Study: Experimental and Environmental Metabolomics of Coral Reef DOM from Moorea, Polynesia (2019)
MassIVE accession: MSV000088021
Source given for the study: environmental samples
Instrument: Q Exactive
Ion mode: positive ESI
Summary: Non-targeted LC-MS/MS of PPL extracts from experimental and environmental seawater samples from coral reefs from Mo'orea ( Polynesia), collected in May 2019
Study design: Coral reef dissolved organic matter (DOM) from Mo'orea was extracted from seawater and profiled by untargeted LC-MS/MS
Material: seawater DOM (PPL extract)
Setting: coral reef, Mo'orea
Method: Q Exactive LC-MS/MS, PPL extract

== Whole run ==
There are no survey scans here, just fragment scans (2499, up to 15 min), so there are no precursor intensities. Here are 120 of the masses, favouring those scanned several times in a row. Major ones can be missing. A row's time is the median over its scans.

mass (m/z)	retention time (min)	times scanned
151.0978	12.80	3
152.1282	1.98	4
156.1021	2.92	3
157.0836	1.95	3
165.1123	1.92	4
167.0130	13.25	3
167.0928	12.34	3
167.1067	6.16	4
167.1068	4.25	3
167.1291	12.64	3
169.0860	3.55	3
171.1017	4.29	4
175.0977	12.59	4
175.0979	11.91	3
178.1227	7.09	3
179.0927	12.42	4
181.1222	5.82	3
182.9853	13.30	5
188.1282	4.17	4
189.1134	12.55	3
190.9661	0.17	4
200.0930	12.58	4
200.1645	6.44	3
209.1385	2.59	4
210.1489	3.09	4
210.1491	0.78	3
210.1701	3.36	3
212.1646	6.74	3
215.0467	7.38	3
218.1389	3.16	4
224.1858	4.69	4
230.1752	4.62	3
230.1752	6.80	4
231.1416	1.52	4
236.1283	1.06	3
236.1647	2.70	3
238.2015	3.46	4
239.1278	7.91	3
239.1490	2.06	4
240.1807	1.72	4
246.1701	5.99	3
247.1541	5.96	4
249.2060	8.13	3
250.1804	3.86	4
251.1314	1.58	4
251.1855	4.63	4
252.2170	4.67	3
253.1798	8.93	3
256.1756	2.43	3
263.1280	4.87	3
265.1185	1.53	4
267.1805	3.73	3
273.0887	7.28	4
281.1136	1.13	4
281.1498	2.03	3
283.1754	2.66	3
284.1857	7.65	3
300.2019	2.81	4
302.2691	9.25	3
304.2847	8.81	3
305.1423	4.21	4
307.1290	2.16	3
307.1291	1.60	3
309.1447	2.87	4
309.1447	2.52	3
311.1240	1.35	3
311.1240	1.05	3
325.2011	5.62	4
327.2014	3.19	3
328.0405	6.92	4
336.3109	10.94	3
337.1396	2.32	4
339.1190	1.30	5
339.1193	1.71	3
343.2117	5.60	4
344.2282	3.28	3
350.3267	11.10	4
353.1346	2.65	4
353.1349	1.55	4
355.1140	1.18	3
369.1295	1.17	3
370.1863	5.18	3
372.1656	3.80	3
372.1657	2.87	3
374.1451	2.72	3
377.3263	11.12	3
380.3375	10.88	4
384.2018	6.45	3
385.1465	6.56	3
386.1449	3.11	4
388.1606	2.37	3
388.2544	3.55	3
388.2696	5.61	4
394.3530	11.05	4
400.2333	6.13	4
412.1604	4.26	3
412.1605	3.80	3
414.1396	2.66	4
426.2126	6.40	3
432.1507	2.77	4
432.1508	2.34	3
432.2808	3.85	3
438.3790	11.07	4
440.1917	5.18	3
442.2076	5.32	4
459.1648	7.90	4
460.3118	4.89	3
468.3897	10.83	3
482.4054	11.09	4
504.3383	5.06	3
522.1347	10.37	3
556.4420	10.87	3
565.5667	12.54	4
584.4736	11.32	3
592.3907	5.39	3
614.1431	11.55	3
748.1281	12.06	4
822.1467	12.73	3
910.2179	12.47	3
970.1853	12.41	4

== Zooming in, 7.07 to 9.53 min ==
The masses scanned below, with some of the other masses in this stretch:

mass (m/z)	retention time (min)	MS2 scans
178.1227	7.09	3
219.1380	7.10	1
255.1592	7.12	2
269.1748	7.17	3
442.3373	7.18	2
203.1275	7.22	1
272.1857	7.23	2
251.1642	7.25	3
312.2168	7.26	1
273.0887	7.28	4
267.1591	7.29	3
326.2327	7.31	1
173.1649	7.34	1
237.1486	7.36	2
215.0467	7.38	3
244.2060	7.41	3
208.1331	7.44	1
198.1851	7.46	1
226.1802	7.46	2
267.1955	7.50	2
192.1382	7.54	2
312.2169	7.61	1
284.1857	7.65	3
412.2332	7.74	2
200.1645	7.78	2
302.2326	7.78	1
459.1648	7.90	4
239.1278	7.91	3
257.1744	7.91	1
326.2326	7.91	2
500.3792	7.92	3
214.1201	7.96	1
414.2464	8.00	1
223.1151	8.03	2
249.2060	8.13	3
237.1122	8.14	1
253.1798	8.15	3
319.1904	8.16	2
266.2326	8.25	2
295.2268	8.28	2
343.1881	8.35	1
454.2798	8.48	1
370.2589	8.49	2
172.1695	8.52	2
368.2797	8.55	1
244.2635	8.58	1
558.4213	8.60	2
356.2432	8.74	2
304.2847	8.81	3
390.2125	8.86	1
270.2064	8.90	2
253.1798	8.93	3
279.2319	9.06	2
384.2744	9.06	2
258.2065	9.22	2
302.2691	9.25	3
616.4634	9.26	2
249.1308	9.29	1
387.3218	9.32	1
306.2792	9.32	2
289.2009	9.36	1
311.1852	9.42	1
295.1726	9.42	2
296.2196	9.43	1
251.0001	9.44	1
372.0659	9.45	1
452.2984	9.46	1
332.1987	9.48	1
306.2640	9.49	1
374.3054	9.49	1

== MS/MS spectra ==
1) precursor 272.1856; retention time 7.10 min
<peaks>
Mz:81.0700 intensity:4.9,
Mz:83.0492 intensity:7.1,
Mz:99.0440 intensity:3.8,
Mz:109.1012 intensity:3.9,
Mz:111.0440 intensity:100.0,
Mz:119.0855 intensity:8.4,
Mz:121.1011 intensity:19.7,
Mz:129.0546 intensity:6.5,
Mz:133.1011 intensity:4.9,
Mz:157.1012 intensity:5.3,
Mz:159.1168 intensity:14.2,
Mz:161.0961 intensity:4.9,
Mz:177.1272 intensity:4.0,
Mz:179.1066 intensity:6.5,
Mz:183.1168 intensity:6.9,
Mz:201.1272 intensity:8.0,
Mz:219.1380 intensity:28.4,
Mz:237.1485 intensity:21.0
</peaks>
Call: The ion is C14H26NO4+.
Fragment ions: 81.0700 C6H9+; 83.0492 C5H7O+; 111.0440 C6H7O2+; 119.0855 C9H11+; 121.1011 C9H13+; 129.0546 C6H9O3+; 133.1011 C10H13+; 157.1012 C12H13+; 159.1168 C12H15+; 161.0961 C11H13O+; 177.1272 C12H17O+; 179.1066 C11H15O2+; 183.1168 C14H15+; 201.1272 C14H17O+; 219.1380 C14H19O2+; 237.1485 C14H21O3+

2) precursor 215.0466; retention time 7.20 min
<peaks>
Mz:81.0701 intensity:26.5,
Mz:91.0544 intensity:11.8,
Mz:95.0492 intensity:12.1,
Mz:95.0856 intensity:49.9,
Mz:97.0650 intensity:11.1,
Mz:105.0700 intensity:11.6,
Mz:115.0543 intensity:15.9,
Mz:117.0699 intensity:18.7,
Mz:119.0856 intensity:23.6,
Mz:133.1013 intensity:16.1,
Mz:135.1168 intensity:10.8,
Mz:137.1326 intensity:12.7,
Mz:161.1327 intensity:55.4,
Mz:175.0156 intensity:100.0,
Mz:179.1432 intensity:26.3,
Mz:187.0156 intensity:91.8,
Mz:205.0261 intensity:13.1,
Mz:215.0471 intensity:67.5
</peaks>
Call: C9H12O4P+; most likely C9H11O4P as [M+H]+. No structure assigned.
Fragment ions: 81.0701 C6H9+; 91.0544 C7H7+; 95.0492 C6H7O+; 95.0856 C7H11+; 97.0650 C6H9O+; 105.0700 C8H9+; 115.0543 C9H7+; 117.0699 C9H9+; 119.0856 C9H11+; 175.0156 C6H8O4P+; 187.0156 C7H8O4P+; 215.0471 C9H12O4P+ (precursor)

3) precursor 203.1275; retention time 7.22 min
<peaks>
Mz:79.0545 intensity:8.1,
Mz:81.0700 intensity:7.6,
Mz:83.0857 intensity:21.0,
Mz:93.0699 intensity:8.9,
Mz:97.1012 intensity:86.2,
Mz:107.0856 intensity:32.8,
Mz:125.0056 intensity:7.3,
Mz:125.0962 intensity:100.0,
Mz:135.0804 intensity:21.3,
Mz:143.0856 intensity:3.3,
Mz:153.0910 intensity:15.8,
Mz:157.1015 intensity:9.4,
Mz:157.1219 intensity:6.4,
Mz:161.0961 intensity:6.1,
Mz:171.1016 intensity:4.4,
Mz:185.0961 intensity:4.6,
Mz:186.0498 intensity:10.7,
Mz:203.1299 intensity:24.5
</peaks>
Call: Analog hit: Azelaic acid | O=C(O)CCCCCCCC(=O)O | [M+H]+ | delta +14.0157 | +CH2. So [M+H]+ of C10H18O4. The link is tentative.
Fragment ions: 79.0545 C6H7+; 81.0700 C6H9+; 83.0857 C6H11+; 93.0699 C7H9+; 97.1012 C7H13+; 107.0856 C8H11+; 125.0962 C8H13O+; 135.0804 C9H11O+; 153.0910 C9H13O2+; 157.1219 C9H17O2+; 171.1016 C9H15O3+; 203.1299 C10H19O4+ (precursor)

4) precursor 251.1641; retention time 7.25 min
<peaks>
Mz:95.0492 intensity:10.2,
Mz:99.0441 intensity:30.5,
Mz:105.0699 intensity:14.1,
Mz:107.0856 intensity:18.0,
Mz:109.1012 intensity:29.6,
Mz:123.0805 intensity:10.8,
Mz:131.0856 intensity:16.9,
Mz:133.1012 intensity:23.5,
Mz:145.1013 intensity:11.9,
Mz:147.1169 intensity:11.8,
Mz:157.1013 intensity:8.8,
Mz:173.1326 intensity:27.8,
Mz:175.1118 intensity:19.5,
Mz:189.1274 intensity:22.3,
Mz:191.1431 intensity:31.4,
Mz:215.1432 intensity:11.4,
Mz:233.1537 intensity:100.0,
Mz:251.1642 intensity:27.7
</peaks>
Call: The ion is C15H23O3+.
Fragment ions: 95.0492 C6H7O+; 99.0441 C5H7O2+; 105.0699 C8H9+; 107.0856 C8H11+; 109.1012 C8H13+; 123.0805 C8H11O+; 131.0856 C10H11+; 133.1012 C10H13+; 145.1013 C11H13+; 147.1169 C11H15+; 157.1013 C12H13+; 173.1326 C13H17+; 175.1118 C12H15O+; 189.1274 C13H17O+; 191.1431 C13H19O+; 215.1432 C15H19O+; 233.1537 C15H21O2+; 251.1642 C15H23O3+ (precursor)

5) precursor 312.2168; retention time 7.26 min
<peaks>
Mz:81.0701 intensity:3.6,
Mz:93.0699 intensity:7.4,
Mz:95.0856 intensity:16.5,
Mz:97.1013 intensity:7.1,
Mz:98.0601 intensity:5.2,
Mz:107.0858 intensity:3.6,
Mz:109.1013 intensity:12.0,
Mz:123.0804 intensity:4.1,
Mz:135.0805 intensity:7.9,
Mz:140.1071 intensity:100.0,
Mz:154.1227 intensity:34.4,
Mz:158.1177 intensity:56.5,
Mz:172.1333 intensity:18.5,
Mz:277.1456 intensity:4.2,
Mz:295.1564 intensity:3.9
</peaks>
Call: The ion is C17H30NO4+.
Fragment ions: 93.0699 C7H9+; 95.0856 C7H11+; 97.1013 C7H13+; 98.0601 C5H8NO+; 109.1013 C8H13+; 123.0804 C8H11O+; 135.0805 C9H11O+; 140.1071 C8H14NO+; 154.1227 C9H16NO+; 158.1177 C8H16NO2+; 172.1333 C9H18NO2+

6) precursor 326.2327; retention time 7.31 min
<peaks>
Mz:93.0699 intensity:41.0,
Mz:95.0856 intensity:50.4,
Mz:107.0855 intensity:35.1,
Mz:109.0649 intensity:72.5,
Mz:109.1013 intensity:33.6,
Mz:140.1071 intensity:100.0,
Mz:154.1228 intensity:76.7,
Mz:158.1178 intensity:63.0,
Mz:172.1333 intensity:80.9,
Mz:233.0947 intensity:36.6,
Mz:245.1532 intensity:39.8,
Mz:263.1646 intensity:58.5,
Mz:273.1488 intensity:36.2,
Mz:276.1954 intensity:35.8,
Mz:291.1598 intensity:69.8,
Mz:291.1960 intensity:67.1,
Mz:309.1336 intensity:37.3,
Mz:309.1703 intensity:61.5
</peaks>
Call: The ion is C18H32NO4+.
Fragment ions: 93.0699 C7H9+; 95.0856 C7H11+; 107.0855 C8H11+; 109.0649 C7H9O+; 109.1013 C8H13+; 154.1228 C9H16NO+; 158.1178 C8H16NO2+; 172.1333 C9H18NO2+; 245.1532 C16H21O2+; 263.1646 C16H23O3+; 276.1954 C17H26NO2+; 291.1960 C18H27O3+

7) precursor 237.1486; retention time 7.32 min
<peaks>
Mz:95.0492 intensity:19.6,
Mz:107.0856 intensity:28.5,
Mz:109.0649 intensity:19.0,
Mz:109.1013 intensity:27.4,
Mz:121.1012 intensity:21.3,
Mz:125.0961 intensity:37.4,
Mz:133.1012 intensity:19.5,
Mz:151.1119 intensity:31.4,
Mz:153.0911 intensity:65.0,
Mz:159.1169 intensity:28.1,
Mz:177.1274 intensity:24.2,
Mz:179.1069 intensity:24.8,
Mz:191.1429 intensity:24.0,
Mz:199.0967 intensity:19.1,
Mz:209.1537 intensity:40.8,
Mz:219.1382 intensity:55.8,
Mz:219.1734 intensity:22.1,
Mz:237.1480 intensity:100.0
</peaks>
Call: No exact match. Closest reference: Dihydroartemisinin, CC1CCC2C(C)C(O)OC3OC4(C)CCC1C32OO4 ([M+H-2H2O]+ 249.1485), shifted by -12.0000 (-C). Ion formula C14H21O3+. The formula is firmer than the structure.
Fragment ions: 95.0492 C6H7O+; 107.0856 C8H11+; 109.0649 C7H9O+; 109.1013 C8H13+; 121.1012 C9H13+; 133.1012 C10H13+; 151.1119 C10H15O+; 159.1169 C12H15+; 177.1274 C12H17O+; 179.1069 C11H15O2+; 191.1429 C13H19O+; 209.1537 C13H21O2+; 219.1382 C14H19O2+; 237.1480 C14H21O3+ (precursor)

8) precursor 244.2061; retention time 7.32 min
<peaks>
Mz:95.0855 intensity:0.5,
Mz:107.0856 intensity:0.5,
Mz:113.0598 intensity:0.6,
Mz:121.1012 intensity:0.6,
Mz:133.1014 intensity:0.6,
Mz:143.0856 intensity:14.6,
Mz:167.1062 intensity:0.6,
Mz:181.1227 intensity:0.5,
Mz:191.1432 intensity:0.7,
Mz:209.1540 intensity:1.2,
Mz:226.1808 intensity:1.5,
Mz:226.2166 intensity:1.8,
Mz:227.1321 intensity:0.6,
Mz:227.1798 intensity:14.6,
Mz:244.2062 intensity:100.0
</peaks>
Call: The ion is C17H26N+.
Fragment ions: 133.1014 C10H13+; 143.0856 C11H11+; 227.1798 C17H23+; 244.2062 C17H26N+ (precursor)

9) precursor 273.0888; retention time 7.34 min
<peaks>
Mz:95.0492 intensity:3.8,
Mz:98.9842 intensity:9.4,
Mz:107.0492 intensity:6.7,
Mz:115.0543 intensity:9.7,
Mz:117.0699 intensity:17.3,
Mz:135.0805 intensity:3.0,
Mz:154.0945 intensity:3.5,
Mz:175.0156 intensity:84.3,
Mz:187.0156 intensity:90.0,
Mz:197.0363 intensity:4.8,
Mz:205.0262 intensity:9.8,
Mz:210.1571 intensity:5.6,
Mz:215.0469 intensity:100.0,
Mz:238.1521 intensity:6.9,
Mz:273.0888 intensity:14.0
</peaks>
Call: The ion is C14H18KO3+. Another ion of the same compound would help confirm this.
Fragment ions: 98.9842 C2H4KO2+; 107.0492 C7H7O+; 115.0543 C9H7+; 117.0699 C9H9+; 175.0156 C8H8KO2+; 187.0156 C9H8KO2+; 197.0363 C11H10KO+; 205.0262 C9H10KO3+; 215.0469 C11H12KO2+; 273.0888 C14H18KO3+ (precursor)

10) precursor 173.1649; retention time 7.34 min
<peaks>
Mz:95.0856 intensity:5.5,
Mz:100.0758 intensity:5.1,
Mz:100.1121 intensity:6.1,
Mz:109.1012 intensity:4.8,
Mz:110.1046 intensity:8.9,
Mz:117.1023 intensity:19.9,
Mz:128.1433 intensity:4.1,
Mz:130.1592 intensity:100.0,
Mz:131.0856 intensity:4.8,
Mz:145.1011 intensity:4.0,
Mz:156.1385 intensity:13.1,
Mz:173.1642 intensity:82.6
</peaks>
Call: C9H21N2O+; most likely C9H20N2O as [M+H]+. No structure assigned. Likely class: Organic carbonic acids and derivatives.
Fragment ions: 95.0856 C7H11+; 100.0758 C5H10NO+; 100.1121 C6H14N+; 109.1012 C8H13+; 117.1023 C5H13N2O+; 128.1433 C8H18N+; 130.1592 C8H20N+; 156.1385 C9H18NO+; 173.1642 C9H21N2O+ (precursor)
Ranked candidates for C9H20N2O [M+H]+: 1,1-dibutylurea, CCCCN(CCCC)C(N)=O, p=46%; not listed, p=54%

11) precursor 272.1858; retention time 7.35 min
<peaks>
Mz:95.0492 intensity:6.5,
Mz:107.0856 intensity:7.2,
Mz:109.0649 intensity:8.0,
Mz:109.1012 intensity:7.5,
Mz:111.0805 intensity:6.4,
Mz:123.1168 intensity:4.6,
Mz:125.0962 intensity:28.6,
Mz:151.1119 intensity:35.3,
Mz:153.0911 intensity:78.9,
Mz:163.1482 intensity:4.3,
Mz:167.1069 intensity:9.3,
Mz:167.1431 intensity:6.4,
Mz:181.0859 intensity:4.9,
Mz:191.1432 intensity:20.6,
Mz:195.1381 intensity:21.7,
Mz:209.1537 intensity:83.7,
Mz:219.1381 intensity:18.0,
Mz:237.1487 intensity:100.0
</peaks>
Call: The ion is C14H26NO4+.
Fragment ions: 95.0492 C6H7O+; 107.0856 C8H11+; 109.0649 C7H9O+; 109.1012 C8H13+; 111.0805 C7H11O+; 123.1168 C9H15+; 125.0962 C8H13O+; 151.1119 C10H15O+; 153.0911 C9H13O2+; 163.1482 C12H19+; 167.1069 C10H15O2+; 167.1431 C11H19O+; 191.1432 C13H19O+; 195.1381 C12H19O2+; 209.1537 C13H21O2+; 219.1381 C14H19O2+; 237.1487 C14H21O3+

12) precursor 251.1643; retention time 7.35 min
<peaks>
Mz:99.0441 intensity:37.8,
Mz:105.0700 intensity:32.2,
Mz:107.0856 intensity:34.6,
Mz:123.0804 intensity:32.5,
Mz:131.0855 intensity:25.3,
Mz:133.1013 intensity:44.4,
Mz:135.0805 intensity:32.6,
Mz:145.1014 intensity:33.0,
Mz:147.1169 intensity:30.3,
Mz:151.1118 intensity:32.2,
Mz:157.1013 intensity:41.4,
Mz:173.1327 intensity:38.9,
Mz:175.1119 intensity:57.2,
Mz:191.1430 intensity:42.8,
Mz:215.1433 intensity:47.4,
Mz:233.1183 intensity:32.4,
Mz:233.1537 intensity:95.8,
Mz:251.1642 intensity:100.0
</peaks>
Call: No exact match. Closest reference: Damsin, C=C1C(=O)OC2C1CCC(C)C1CCC(=O)C12C ([M+H]+ 249.1485), shifted by +2.0157 (+H2). Formula C15H22O3, [M+H]+. Treat the relationship as a lead only.
Fragment ions: 105.0700 C8H9+; 107.0856 C8H11+; 123.0804 C8H11O+; 131.0855 C10H11+; 133.1013 C10H13+; 135.0805 C9H11O+; 145.1014 C11H13+; 147.1169 C11H15+; 157.1013 C12H13+; 173.1327 C13H17+; 175.1119 C12H15O+; 191.1430 C13H19O+; 215.1433 C15H19O+; 233.1537 C15H21O2+; 251.1642 C15H23O3+ (precursor)

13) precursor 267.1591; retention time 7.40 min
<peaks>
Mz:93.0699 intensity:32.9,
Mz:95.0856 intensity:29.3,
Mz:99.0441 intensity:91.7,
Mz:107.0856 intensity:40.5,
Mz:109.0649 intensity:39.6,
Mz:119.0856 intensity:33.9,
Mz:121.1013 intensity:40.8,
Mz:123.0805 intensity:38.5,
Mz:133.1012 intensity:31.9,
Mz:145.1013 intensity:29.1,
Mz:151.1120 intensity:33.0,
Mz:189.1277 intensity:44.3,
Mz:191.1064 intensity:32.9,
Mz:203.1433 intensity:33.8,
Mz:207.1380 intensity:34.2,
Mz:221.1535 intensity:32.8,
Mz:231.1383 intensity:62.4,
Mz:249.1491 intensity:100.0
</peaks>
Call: The ion is C15H23O4+.
Fragment ions: 93.0699 C7H9+; 95.0856 C7H11+; 99.0441 C5H7O2+; 107.0856 C8H11+; 109.0649 C7H9O+; 119.0856 C9H11+; 121.1013 C9H13+; 123.0805 C8H11O+; 133.1012 C10H13+; 145.1013 C11H13+; 151.1120 C10H15O+; 189.1277 C13H17O+; 191.1064 C12H15O2+; 203.1433 C14H19O+; 207.1380 C13H19O2+; 221.1535 C14H21O2+; 231.1383 C15H19O2+; 249.1491 C15H21O3+

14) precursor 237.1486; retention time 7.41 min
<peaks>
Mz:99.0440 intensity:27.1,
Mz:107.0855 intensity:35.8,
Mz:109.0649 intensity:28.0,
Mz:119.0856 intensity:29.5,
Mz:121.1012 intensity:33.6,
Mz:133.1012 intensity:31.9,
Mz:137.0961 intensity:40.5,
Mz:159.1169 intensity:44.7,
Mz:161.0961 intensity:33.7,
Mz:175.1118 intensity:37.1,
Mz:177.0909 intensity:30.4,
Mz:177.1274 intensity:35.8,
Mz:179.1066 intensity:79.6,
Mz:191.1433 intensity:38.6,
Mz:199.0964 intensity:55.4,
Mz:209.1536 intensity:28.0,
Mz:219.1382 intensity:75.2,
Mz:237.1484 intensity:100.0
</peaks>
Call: The ion is C14H21O3+.
Fragment ions: 99.0440 C5H7O2+; 107.0855 C8H11+; 109.0649 C7H9O+; 119.0856 C9H11+; 121.1012 C9H13+; 133.1012 C10H13+; 137.0961 C9H13O+; 159.1169 C12H15+; 161.0961 C11H13O+; 175.1118 C12H15O+; 177.0909 C11H13O2+; 177.1274 C12H17O+; 179.1066 C11H15O2+; 191.1433 C13H19O+; 209.1536 C13H21O2+; 219.1382 C14H19O2+; 237.1484 C14H21O3+ (precursor)

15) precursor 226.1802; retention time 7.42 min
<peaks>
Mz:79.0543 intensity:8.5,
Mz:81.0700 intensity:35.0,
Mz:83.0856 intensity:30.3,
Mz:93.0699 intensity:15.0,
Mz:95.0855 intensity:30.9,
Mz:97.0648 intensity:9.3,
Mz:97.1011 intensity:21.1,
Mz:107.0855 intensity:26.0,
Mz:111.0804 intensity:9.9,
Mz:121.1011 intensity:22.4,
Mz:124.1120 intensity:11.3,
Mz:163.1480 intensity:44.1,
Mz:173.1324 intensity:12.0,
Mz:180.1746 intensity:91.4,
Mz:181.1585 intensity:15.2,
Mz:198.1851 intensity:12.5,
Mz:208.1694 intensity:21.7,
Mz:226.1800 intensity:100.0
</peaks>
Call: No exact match. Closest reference: Brassylic acid, O=C(O)CCCCCCCCCCCC(=O)O ([M+H-H2O]+ 227.1642), shifted by -0.9840 (+HN -O). Ion formula C13H24NO2+. Suggests O replaced by NH (such as acid to amide). The link is tentative.
Fragment ions: 79.0543 C6H7+; 81.0700 C6H9+; 83.0856 C6H11+; 93.0699 C7H9+; 95.0855 C7H11+; 97.0648 C6H9O+; 97.1011 C7H13+; 107.0855 C8H11+; 111.0804 C7H11O+; 121.1011 C9H13+; 124.1120 C8H14N+; 163.1480 C12H19+; 173.1324 C13H17+; 180.1746 C12H22N+; 181.1585 C12H21O+; 208.1694 C13H22NO+; 226.1800 C13H24NO2+ (precursor)

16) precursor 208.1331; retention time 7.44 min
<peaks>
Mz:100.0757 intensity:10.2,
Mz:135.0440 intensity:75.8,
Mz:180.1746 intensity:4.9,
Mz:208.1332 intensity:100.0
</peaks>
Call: The ion is C12H18NO2+. Likely class: Benzene and substituted derivatives.
Fragment ions: 100.0757 C5H10NO+; 135.0440 C8H7O2+; 208.1332 C12H18NO2+ (precursor)

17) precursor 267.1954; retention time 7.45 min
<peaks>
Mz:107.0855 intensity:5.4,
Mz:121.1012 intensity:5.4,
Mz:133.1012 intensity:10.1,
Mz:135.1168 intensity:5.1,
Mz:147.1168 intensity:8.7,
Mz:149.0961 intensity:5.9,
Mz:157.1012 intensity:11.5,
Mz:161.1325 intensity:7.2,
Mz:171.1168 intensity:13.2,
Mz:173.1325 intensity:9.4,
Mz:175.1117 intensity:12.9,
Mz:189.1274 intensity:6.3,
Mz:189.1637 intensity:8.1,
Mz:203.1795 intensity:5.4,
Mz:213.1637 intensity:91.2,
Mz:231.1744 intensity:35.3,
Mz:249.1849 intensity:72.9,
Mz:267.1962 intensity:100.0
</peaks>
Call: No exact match. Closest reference: aphidicolin, CC1(CO)C(O)CCC2(C)C1CCC1CC3CC12CCC3(O)CO ([M+H-H2O]+ 321.2424), shifted by -54.0470 (-C4H6). That gives C16H27O3+. Treat the relationship as a lead only.
Fragment ions: 107.0855 C8H11+; 121.1012 C9H13+; 133.1012 C10H13+; 135.1168 C10H15+; 147.1168 C11H15+; 149.0961 C10H13O+; 161.1325 C12H17+; 171.1168 C13H15+; 173.1325 C13H17+; 189.1274 C13H17O+; 203.1795 C15H23+; 213.1637 C16H21+; 231.1744 C16H23O+; 249.1849 C16H25O2+; 267.1962 C16H27O3+ (precursor)

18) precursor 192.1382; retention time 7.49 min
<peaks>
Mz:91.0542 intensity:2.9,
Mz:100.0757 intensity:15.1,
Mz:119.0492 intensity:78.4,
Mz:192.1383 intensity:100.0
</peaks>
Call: C12H17NO, seen as [M+H]+; assigned to DEET, CCN(CC)C(=O)c1cccc(C)c1. Likely class: Benzene and substituted derivatives.
Fragment ions: 100.0757 C5H10NO+ (*C(=O)N(CC)CC); 119.0492 C8H7O+ (*C(=O)c1cccc(C)c1); 192.1383 C12H18NO+ (precursor)
Ranked candidates for C12H17NO [M+H]+: DEET, CCN(CC)C(=O)c1cccc(C)c1, p=94%; not listed, p=6%

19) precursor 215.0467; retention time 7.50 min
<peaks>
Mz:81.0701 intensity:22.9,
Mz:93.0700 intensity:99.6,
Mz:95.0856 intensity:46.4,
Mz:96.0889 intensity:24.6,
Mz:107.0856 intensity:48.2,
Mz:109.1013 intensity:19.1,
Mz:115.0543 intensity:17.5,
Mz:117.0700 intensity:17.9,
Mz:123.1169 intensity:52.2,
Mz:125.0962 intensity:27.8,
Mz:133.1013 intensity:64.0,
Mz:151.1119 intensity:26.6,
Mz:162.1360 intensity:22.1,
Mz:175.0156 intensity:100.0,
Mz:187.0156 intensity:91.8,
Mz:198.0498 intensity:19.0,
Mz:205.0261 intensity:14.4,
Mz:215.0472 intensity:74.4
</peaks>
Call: C9H12O4P+; most likely C9H11O4P as [M+H]+. No structure assigned.
Fragment ions: 81.0701 C6H9+; 93.0700 C7H9+; 95.0856 C7H11+; 107.0856 C8H11+; 115.0543 C9H7+; 117.0700 C9H9+; 175.0156 C6H8O4P+; 187.0156 C7H8O4P+; 215.0472 C9H12O4P+ (precursor)

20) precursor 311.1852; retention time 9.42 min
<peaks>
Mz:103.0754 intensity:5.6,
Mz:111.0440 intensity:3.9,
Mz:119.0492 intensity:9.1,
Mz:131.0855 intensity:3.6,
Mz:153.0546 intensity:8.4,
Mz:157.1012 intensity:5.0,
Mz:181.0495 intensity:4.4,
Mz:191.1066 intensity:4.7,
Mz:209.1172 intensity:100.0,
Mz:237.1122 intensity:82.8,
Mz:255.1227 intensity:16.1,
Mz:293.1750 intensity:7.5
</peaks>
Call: C17H27O5+; most likely C17H26O5 as [M+H]+. No structure assigned.
Fragment ions: 103.0754 C5H11O2+; 119.0492 C8H7O+; 153.0546 C8H9O3+; 157.1012 C12H13+; 181.0495 C9H9O4+; 191.1066 C12H15O2+; 209.1172 C12H17O3+; 237.1122 C13H17O4+; 255.1227 C13H19O5+; 293.1750 C17H25O4+

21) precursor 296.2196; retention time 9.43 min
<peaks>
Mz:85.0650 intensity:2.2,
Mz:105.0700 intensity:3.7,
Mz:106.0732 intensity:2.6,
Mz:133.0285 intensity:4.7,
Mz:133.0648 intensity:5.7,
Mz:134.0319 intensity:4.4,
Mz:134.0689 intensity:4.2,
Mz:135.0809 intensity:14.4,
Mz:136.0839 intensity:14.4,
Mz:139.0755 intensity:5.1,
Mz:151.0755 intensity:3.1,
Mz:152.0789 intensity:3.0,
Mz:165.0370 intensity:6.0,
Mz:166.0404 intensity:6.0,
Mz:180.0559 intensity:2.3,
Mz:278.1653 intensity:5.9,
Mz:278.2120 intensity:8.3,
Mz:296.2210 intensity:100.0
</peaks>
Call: Low-mass fragments fit 85.0650 C5H9O+. No confident formula. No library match.

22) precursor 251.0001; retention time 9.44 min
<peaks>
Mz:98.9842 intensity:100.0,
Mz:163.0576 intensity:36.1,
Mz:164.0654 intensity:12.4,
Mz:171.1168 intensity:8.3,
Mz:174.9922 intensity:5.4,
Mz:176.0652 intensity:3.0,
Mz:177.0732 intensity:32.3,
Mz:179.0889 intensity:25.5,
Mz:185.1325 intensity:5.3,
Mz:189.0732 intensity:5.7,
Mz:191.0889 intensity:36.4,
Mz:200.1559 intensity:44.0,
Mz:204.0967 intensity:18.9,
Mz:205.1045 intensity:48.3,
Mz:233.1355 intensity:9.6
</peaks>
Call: [M+H]+ of C6H13Cl2O4P; best candidate, uncertain: Bis-(1-chloro-2-propyl) phosphate, CC(CCl)OP(=O)(O)OC(C)CCl. Much of the strong signal is not assigned to this ion.

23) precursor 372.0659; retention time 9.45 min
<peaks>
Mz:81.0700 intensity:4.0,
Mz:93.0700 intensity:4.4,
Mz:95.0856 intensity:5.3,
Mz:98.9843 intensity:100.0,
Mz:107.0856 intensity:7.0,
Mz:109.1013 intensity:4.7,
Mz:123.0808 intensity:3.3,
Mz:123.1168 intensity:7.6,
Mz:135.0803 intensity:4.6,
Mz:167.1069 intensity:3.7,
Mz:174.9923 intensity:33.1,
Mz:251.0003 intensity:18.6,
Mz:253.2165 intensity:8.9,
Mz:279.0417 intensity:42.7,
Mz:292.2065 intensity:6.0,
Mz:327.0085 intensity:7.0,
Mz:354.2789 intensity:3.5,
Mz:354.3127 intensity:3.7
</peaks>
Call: Tentative composition C11H26Cl3NO4P+.
Fragment ions: 81.0700 C6H9+; 93.0700 C7H9+; 95.0856 C7H11+; 107.0856 C8H11+; 109.1013 C8H13+; 123.1168 C9H15+; 135.0803 C9H11O+; 327.0085 C9H19Cl3O4P+

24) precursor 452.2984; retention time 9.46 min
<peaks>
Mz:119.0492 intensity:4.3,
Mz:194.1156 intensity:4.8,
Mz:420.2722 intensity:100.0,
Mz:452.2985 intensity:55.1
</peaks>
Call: C23H43NNaO6+; most likely C23H43NO6 as [M+Na]+. No structure assigned.
Fragment ions: 119.0492 C8H7O+; 194.1156 C9H17NNaO2+; 420.2722 C22H39NNaO5+; 452.2985 C23H43NNaO6+ (precursor)

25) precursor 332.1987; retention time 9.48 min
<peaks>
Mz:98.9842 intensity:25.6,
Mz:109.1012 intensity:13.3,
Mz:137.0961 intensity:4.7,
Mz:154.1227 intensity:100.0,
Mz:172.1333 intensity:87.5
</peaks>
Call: Tentative composition C18H31KNO2+. Another ion of the same compound would help confirm this.
Fragment ions: 98.9842 C2H4KO2+; 109.1012 C8H13+; 137.0961 C9H13O+; 154.1227 C9H16NO+; 172.1333 C9H18NO2+

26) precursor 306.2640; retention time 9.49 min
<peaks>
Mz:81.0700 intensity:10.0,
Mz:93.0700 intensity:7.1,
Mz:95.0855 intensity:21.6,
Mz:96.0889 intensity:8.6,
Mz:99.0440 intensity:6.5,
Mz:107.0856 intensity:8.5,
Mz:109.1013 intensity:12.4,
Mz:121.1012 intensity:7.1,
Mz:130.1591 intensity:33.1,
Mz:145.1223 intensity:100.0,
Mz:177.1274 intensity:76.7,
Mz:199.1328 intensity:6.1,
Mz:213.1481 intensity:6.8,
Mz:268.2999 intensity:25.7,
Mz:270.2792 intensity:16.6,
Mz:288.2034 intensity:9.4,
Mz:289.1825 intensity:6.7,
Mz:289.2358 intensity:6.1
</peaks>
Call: Tentative composition C16H36NO4+. This scan alone may not settle the call.
Fragment ions: 81.0700 C6H9+; 93.0700 C7H9+; 95.0855 C7H11+; 99.0440 C5H7O2+; 107.0856 C8H11+; 109.1013 C8H13+; 121.1012 C9H13+; 145.1223 C8H17O2+

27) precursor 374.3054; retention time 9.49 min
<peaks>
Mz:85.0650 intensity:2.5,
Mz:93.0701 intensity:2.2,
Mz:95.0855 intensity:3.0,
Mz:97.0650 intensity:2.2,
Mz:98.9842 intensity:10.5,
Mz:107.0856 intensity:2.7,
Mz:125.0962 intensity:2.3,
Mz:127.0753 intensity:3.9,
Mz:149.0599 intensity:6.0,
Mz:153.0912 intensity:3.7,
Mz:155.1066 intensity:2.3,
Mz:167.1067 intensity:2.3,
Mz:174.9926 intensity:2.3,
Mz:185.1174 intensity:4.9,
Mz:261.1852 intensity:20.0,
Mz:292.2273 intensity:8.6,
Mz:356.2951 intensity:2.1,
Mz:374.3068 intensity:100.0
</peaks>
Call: The ion is C24H40NO2+. This scan alone may not settle the call.
Fragment ions: 85.0650 C5H9O+; 93.0701 C7H9+; 95.0855 C7H11+; 97.0650 C6H9O+; 107.0856 C8H11+; 125.0962 C8H13O+; 127.0753 C7H11O2+; 149.0599 C9H9O2+; 153.0912 C9H13O2+; 155.1066 C9H15O2+; 167.1067 C10H15O2+; 261.1852 C17H25O2+; 292.2273 C18H30NO2+; 356.2951 C24H38NO+; 374.3068 C24H40NO2+ (precursor)

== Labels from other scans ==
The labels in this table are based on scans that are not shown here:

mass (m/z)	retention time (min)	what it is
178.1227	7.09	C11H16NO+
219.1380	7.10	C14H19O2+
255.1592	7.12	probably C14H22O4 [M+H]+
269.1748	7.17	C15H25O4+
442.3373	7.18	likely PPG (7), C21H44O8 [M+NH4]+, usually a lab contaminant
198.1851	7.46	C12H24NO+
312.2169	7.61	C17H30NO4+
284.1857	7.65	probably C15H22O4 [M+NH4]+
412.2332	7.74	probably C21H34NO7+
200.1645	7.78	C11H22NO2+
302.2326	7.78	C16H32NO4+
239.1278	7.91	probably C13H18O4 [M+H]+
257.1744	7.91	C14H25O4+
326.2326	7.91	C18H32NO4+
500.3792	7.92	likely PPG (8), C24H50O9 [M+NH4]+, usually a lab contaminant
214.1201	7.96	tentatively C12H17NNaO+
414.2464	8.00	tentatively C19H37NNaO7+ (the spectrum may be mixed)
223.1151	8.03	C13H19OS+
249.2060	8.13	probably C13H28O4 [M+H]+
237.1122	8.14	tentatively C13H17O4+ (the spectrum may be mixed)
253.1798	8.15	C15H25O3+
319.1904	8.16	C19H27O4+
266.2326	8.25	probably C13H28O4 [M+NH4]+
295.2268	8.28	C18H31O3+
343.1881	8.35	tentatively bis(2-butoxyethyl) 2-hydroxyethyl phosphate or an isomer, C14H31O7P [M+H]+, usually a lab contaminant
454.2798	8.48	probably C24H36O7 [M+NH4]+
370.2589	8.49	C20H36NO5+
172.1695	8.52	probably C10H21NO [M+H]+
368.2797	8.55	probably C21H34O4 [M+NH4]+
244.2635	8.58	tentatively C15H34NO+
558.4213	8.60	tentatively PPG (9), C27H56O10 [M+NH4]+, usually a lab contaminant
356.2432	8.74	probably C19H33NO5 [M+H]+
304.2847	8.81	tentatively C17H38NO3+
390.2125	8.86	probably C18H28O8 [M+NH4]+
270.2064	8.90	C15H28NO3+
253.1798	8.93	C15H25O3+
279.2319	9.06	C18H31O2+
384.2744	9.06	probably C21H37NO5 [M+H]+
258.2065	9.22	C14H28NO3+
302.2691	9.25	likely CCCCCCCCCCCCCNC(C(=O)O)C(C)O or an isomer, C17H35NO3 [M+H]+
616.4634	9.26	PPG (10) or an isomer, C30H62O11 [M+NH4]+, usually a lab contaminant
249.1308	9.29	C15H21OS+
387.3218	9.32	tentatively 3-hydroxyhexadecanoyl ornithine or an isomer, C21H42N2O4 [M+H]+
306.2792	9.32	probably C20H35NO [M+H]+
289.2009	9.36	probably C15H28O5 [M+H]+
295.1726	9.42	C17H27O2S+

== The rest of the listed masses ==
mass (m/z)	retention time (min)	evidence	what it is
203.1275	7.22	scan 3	probably C10H18O4 [M+H]+
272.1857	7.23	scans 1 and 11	C14H26NO4+
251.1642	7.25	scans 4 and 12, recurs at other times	probably C15H22O3 [M+H]+ (perhaps background, or a peak's tail)
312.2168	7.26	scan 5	C17H30NO4+
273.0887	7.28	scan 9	probably C14H18KO3+
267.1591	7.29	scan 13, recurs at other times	C15H23O4+ (perhaps background, or a peak's tail)
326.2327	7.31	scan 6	C18H32NO4+
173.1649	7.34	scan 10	probably C9H20N2O [M+H]+
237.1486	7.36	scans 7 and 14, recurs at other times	C14H21O3+ (perhaps background, or a peak's tail)
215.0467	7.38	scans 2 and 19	probably C9H11O4P [M+H]+
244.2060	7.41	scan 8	C17H26N+
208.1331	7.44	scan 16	C12H18NO2+
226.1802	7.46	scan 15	C13H24NO2+
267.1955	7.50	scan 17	C16H27O3+
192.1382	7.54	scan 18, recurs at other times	DEET, C12H17NO [M+H]+ (perhaps background, or a peak's tail)
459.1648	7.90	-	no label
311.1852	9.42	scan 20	probably C17H26O5 [M+H]+
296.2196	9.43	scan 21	no label
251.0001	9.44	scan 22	tentatively Bis-(1-chloro-2-propyl) phosphate, C6H13Cl2O4P [M+H]+ (the spectrum may be mixed), usually a lab contaminant
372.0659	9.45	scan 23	tentatively C11H26Cl3NO4P+
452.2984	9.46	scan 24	probably C23H43NO6 [M+Na]+
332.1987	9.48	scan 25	tentatively C18H31KNO2+
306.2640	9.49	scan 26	tentatively C16H36NO4+
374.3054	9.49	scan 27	probably C24H40NO2+